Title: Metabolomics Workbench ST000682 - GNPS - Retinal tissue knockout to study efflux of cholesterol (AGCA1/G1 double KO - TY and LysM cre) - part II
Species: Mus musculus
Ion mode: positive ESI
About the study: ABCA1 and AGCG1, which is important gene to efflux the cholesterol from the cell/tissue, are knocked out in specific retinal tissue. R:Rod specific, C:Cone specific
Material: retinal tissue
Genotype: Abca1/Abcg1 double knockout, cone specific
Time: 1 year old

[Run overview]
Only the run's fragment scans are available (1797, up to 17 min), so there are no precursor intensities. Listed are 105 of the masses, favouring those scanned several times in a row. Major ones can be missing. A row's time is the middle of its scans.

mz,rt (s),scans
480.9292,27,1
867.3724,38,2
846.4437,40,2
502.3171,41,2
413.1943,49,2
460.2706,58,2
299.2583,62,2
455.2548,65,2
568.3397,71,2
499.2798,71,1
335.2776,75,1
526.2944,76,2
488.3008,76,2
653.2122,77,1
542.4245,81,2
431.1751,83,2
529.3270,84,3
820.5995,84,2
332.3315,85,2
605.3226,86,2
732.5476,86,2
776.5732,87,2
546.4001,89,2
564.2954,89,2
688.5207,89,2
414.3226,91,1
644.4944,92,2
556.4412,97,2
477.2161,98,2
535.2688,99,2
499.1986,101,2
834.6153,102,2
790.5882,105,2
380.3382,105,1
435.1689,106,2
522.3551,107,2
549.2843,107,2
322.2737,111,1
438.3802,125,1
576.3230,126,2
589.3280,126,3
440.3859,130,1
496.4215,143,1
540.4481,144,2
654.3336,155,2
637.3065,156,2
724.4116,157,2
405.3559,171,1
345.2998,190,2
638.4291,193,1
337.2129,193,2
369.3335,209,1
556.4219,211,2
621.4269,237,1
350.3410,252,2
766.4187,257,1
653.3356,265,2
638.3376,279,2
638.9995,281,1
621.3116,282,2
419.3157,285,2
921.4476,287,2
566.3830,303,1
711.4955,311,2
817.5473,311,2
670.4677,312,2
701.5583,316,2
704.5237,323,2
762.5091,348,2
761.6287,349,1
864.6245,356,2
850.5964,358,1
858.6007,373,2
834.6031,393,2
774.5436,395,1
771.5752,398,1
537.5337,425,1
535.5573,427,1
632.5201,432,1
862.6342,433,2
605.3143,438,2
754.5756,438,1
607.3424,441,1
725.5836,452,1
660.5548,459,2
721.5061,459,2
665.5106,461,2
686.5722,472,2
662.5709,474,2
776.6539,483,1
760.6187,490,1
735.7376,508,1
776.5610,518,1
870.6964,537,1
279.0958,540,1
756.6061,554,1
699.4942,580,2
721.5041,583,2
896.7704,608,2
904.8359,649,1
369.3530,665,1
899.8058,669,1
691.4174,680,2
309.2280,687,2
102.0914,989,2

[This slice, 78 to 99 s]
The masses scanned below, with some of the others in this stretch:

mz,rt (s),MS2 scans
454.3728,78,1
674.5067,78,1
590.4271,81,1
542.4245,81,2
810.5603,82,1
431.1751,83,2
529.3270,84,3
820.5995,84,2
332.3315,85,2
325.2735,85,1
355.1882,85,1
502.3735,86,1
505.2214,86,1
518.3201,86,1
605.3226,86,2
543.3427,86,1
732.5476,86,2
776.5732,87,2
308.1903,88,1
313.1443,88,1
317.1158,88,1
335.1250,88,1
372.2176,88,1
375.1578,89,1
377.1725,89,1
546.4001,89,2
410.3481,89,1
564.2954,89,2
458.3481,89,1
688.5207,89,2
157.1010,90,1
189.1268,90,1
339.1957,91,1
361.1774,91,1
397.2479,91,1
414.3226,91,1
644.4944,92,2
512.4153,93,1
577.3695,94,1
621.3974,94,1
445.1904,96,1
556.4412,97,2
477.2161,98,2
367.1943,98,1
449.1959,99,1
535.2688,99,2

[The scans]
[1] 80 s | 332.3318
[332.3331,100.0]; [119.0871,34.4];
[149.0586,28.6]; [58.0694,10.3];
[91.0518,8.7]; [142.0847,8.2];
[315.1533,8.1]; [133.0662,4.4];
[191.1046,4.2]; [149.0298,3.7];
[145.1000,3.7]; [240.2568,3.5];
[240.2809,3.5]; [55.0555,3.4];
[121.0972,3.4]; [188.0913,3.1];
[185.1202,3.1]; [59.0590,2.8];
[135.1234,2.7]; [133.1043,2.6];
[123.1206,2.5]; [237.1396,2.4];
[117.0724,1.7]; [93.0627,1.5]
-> Composition C23H42N+; not identified further. A better scan would help confirm this.

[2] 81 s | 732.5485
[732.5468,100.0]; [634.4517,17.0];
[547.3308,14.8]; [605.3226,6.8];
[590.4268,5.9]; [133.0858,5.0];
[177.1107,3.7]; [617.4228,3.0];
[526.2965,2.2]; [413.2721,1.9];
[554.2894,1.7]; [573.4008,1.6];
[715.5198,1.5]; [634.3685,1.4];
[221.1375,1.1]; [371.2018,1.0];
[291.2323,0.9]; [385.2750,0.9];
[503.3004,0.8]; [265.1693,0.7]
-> Ion formula probably C36H78NO13+. A better scan would help confirm this. Estimated probability 0.74.
Peaks: 133.0858 = C6H13O3+; 221.1375 = C10H21O5+; 291.2323 = C19H31O2+; 385.2750 = C25H37O3+; 413.2721 = C19H41O9+; 547.3308 = C24H51O13+; 634.4517 = C33H64NO10+; 715.5198 = C36H75O13+ (NH3 lost); 732.5468 = C36H78NO13+ precursor

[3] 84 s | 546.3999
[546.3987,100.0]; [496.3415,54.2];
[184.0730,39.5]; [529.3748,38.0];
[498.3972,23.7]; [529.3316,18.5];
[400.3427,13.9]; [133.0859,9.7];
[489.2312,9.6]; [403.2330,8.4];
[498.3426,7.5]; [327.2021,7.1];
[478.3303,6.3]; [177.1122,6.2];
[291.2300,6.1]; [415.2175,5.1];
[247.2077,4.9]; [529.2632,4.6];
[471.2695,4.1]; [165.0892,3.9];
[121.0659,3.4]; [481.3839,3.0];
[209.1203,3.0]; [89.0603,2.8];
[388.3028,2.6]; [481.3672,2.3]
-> Neutral losses: NH3 to 529.3748, CH4S to 498.3972, C6H10O4 to 400.3427. Low-mass fragments fit 89.0603 C4H9O2+.

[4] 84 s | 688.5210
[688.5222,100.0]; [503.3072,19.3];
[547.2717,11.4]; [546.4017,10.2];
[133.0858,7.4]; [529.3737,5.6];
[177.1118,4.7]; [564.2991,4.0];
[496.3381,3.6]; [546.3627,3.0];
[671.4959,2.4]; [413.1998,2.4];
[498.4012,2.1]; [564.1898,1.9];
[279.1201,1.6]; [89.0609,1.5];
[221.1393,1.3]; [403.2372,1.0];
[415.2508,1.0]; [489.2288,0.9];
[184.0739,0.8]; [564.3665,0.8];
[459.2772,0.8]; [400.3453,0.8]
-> Ion formula probably C34H74NO12+. A better scan would help confirm this.

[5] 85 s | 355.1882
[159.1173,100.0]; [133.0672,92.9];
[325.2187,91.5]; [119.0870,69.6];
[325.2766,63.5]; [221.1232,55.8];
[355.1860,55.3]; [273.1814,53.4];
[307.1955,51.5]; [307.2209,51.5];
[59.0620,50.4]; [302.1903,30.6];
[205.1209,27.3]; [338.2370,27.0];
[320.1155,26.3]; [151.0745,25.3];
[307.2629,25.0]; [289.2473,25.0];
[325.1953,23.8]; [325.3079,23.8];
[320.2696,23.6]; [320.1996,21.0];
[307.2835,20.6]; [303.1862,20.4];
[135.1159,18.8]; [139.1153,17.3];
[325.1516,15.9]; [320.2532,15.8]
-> Ion formula probably C20H28NaO4+. Much of the strong signal is not assigned to this ion.

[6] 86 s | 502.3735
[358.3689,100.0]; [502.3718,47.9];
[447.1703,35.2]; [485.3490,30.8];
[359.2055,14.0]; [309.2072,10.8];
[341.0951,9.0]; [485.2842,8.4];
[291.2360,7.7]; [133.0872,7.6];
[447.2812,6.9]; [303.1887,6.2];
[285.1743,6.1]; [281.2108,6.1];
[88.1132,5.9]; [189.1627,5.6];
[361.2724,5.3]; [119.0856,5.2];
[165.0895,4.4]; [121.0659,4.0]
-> Ion formula probably C27H52NO7+. Estimated probability 0.60.
Peaks: 119.0856 = C9H11+; 189.1627 = C14H21+; 281.2108 = C17H29O3+; 358.3689 = C22H48NO2+; 359.2055 = C18H31O7+; 485.3490 = C27H49O7+ (NH3 lost); 502.3718 = C27H52NO7+ precursor

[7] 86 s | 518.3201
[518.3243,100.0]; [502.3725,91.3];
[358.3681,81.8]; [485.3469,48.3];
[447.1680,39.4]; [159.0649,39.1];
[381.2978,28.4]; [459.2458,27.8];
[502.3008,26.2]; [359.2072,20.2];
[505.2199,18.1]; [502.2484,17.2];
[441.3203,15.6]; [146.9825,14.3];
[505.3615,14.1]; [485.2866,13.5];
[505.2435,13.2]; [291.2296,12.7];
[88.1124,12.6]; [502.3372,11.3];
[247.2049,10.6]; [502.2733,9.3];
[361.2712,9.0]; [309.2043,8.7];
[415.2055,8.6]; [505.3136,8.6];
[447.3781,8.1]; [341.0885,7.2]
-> Ion formula probably C24H50NNaO7P+. A better scan would help confirm this.

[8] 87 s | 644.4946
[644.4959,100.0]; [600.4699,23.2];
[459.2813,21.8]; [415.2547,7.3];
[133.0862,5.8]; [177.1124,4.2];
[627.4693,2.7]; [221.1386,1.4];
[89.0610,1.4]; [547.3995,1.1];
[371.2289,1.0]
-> Ion C32H70NO11+, likely [M+NH4]+ of C32H66O11; structure open. Estimated probability 0.80.
Peaks: 133.0862 = C6H13O3+; 177.1124 = C8H17O4+; 221.1386 = C10H21O5+; 371.2289 = C16H35O9+; 415.2547 = C18H39O10+; 459.2813 = C20H43O11+; 627.4693 = C32H67O11+ (NH3 lost); 644.4959 = C32H70NO11+ precursor
Ranked candidates for C32H66O11 [M+NH4]+: CCCCCCCCCCCCOCCOCCOCCOCCOCCOCCOCCOCCOCCOCCO, p=0.49; none of these, p=0.51

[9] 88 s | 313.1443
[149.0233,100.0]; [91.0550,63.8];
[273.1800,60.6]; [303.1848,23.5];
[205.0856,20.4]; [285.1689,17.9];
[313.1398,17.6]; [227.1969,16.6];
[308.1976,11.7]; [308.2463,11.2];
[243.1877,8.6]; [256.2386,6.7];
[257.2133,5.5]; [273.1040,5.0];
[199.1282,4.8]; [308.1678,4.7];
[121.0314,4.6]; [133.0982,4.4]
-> [M+H]+ of C19H20O4; a weak lead is Benzyl butyl phthalate, CCCCOC(=O)c1ccccc1C(=O)OCc1ccccc1 or something close to it. Estimated probability 0.58.
Peaks: 91.0550 = C7H7+; 149.0233 = C8H5O3+; 205.0856 = C12H13O3+; 313.1398 = C19H21O4+ precursor

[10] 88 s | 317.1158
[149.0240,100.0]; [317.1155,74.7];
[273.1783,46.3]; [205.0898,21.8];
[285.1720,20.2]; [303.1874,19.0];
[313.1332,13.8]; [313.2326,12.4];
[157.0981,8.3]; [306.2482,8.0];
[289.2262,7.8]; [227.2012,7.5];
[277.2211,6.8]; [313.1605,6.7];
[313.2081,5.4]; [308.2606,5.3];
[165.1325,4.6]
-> Composition C16H22KO4+; not identified further. A better scan would help confirm this.

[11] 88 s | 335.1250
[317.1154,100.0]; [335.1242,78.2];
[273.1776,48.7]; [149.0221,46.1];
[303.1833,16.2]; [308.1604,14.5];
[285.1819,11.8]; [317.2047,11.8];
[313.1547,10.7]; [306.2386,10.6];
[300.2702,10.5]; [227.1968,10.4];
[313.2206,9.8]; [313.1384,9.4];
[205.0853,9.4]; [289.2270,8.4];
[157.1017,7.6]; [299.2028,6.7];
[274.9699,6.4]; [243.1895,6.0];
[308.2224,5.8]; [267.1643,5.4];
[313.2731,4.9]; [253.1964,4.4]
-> Appears at about the same time as scan 9, and the two masses fit one molecule, C19H20O4, as [M+H]+ there and [M+Na]+ here. Without that clue: Ion formula probably C16H24KO5+. Another ion of the same compound would help confirm this.

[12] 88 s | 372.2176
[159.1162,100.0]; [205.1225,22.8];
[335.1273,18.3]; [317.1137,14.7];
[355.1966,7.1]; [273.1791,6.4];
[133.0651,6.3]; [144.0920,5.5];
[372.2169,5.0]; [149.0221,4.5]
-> Ion C22H30NO4+, likely [M+NH4]+ of C22H26O4; structure open. A better scan would help confirm this. Estimated probability 0.90.
Peaks: 133.0651 = C9H9O+; 159.1162 = C12H15+; 205.1225 = C13H17O2+; 372.2169 = C22H30NO4+ precursor

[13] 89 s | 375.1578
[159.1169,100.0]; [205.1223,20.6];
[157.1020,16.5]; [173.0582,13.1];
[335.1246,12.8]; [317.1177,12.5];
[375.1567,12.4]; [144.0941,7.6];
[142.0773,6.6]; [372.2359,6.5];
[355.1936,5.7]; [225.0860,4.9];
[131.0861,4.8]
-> Low-mass fragments fit 159.1169 C12H15+, 157.1020 C12H13+.

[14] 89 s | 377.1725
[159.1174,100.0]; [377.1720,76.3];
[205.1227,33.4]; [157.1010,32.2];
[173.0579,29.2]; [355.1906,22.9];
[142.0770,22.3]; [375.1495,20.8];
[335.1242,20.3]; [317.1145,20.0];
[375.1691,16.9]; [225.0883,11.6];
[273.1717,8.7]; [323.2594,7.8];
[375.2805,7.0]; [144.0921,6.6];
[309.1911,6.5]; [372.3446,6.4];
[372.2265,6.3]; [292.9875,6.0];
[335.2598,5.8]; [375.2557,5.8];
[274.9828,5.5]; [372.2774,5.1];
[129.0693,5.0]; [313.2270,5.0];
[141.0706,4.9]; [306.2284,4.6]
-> Comes out with scan 12, and together they fit one molecule, C22H26O4, as [M+NH4]+ there and [M+Na]+ here. Without that clue: Neutral losses: C3H6 to 335.1242. Low-mass fragments fit 159.1174 C12H15+, 157.1010 C12H13+. Candidate ion formulas, none certain: C17H30O7P+ 0.27.

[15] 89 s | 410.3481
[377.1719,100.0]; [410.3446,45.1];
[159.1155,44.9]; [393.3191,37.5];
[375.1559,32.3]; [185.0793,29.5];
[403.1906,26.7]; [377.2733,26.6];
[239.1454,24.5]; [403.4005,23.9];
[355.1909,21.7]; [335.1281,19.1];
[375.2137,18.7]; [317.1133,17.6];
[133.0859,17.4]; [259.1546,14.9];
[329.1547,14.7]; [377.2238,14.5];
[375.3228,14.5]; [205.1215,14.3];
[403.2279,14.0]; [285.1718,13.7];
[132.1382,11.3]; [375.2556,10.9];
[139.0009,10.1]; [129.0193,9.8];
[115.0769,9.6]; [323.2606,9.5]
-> Ion formula probably C21H48NO6+. A better scan would help confirm this. Much of the strong signal is not assigned to this ion.

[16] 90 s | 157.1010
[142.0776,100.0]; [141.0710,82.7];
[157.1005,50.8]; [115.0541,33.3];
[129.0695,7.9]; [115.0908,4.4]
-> Composition C12H13+; not identified further. Estimated probability 1.00.
Peaks: 115.0541 = C9H7+ (C3H6 lost); 129.0695 = C10H9+ (C2H4 lost); 142.0776 = C11H10+•; 157.1005 = C12H13+ precursor

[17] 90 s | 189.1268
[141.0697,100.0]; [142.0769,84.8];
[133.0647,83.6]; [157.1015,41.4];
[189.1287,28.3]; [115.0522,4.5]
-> Composition C13H17O+; not identified further. A better scan would help confirm this. Estimated probability 0.95.
Peaks: 133.0647 = C9H9O+ (C4H8 lost); 141.0697 = C11H9+; 142.0769 = C11H10+•; 157.1015 = C12H13+ (CH4O lost); 189.1287 = C13H17O+ precursor
Ranked candidates for C13H16O [M+H]+: 1-(4-ethylphenyl)-3-methylbut-2-en-1-one, CCc1ccc(C(=O)C=C(C)C)cc1, p=0.10; none of these, p=0.90

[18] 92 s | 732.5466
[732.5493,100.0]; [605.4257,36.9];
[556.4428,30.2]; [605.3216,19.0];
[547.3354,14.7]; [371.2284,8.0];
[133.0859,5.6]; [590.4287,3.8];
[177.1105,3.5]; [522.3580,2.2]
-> Ion formula probably C36H78NO13+. A better scan would help confirm this.

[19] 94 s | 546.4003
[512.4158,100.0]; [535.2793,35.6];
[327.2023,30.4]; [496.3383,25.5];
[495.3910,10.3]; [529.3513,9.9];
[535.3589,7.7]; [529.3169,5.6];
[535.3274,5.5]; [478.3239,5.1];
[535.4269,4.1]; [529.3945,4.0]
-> Ion formula probably C29H56NO8+. A better scan would help confirm this. Much of the strong signal is not assigned to this ion.

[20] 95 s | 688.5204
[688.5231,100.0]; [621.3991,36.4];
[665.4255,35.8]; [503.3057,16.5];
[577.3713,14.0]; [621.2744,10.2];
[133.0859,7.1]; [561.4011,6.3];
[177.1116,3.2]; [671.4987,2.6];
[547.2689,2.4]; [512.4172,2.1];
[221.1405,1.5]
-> Ion formula probably C34H74NO12+. A better scan would help confirm this.

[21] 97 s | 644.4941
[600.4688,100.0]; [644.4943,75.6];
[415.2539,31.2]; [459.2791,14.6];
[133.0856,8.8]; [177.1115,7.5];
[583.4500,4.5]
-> Ion C32H70NO11+, likely [M+NH4]+ of C32H66O11; structure open.

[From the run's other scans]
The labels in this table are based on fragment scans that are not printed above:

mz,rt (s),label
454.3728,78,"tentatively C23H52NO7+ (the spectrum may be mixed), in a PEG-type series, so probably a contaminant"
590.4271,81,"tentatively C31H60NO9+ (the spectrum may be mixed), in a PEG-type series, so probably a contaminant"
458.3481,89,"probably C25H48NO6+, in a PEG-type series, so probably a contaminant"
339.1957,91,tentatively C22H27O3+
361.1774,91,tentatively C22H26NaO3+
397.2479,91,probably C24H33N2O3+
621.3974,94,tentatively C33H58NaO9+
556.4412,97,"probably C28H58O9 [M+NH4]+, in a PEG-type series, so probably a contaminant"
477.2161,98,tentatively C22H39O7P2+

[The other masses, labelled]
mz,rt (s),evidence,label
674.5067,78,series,"probably an ethoxylated polymer, one of a series with steps of C2H4O"
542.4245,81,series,"probably an ethoxylated polymer, one of a series with steps of C2H4O"
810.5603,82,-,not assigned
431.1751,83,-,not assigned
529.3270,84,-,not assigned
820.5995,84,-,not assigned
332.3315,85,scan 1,probably C23H42N+
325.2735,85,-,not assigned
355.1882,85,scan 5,tentatively C20H28NaO4+ (the spectrum may be mixed)
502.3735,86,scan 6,"tentatively C27H52NO7+, in a PEG-type series, so probably a contaminant"
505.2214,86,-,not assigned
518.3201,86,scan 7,tentatively C24H50NNaO7P+
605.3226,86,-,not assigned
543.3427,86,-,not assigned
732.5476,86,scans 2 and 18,tentatively C36H78NO13+
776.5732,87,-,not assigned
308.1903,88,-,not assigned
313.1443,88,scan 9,"tentatively Benzyl butyl phthalate or an isomer, C19H20O4 [M+H]+, usually a lab contaminant"
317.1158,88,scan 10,probably C16H22KO4+
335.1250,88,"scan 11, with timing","tentatively C16H24KO5+, though it may just be [M+Na]+ of the molecule that gives 313.1443 (tentatively Benzyl butyl phthalate or an isomer), usually a lab contaminant"
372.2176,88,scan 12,probably C22H26O4 [M+NH4]+
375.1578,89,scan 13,not assigned
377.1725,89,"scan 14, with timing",probably [M+Na]+ of the molecule that gives 372.2176 (C22H26O4)
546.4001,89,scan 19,"tentatively C29H56NO8+ (the spectrum may be mixed), in a PEG-type series, so probably a contaminant"
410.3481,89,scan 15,"tentatively C21H48NO6+ (the spectrum may be mixed), in a PEG-type series, so probably a contaminant"
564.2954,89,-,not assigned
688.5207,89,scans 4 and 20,tentatively C34H74NO12+
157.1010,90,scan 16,C12H13+
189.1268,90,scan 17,probably C13H17O+
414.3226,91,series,"probably an ethoxylated polymer, one of a series with steps of C2H4O"
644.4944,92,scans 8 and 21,probably C32H66O11 [M+NH4]+
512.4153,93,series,"probably an ethoxylated polymer, one of a series with steps of C2H4O"
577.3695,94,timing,"probably [M+K]+ of the molecule that gives 556.4412 (C28H58O9), in a PEG-type series, so probably a contaminant"
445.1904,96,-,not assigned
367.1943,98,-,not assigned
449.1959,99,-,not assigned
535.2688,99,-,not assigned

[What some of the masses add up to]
- At 88 s, 2 masses probably come from one molecule, C22H26O4: 372.2176 [M+NH4]+ and 377.1725 [M+Na]+.
- At 97 s, 2 masses probably come from one molecule, C28H58O9, in a PEG-type series, so probably a contaminant: 556.4412 [M+NH4]+ and 577.3695 [M+K]+.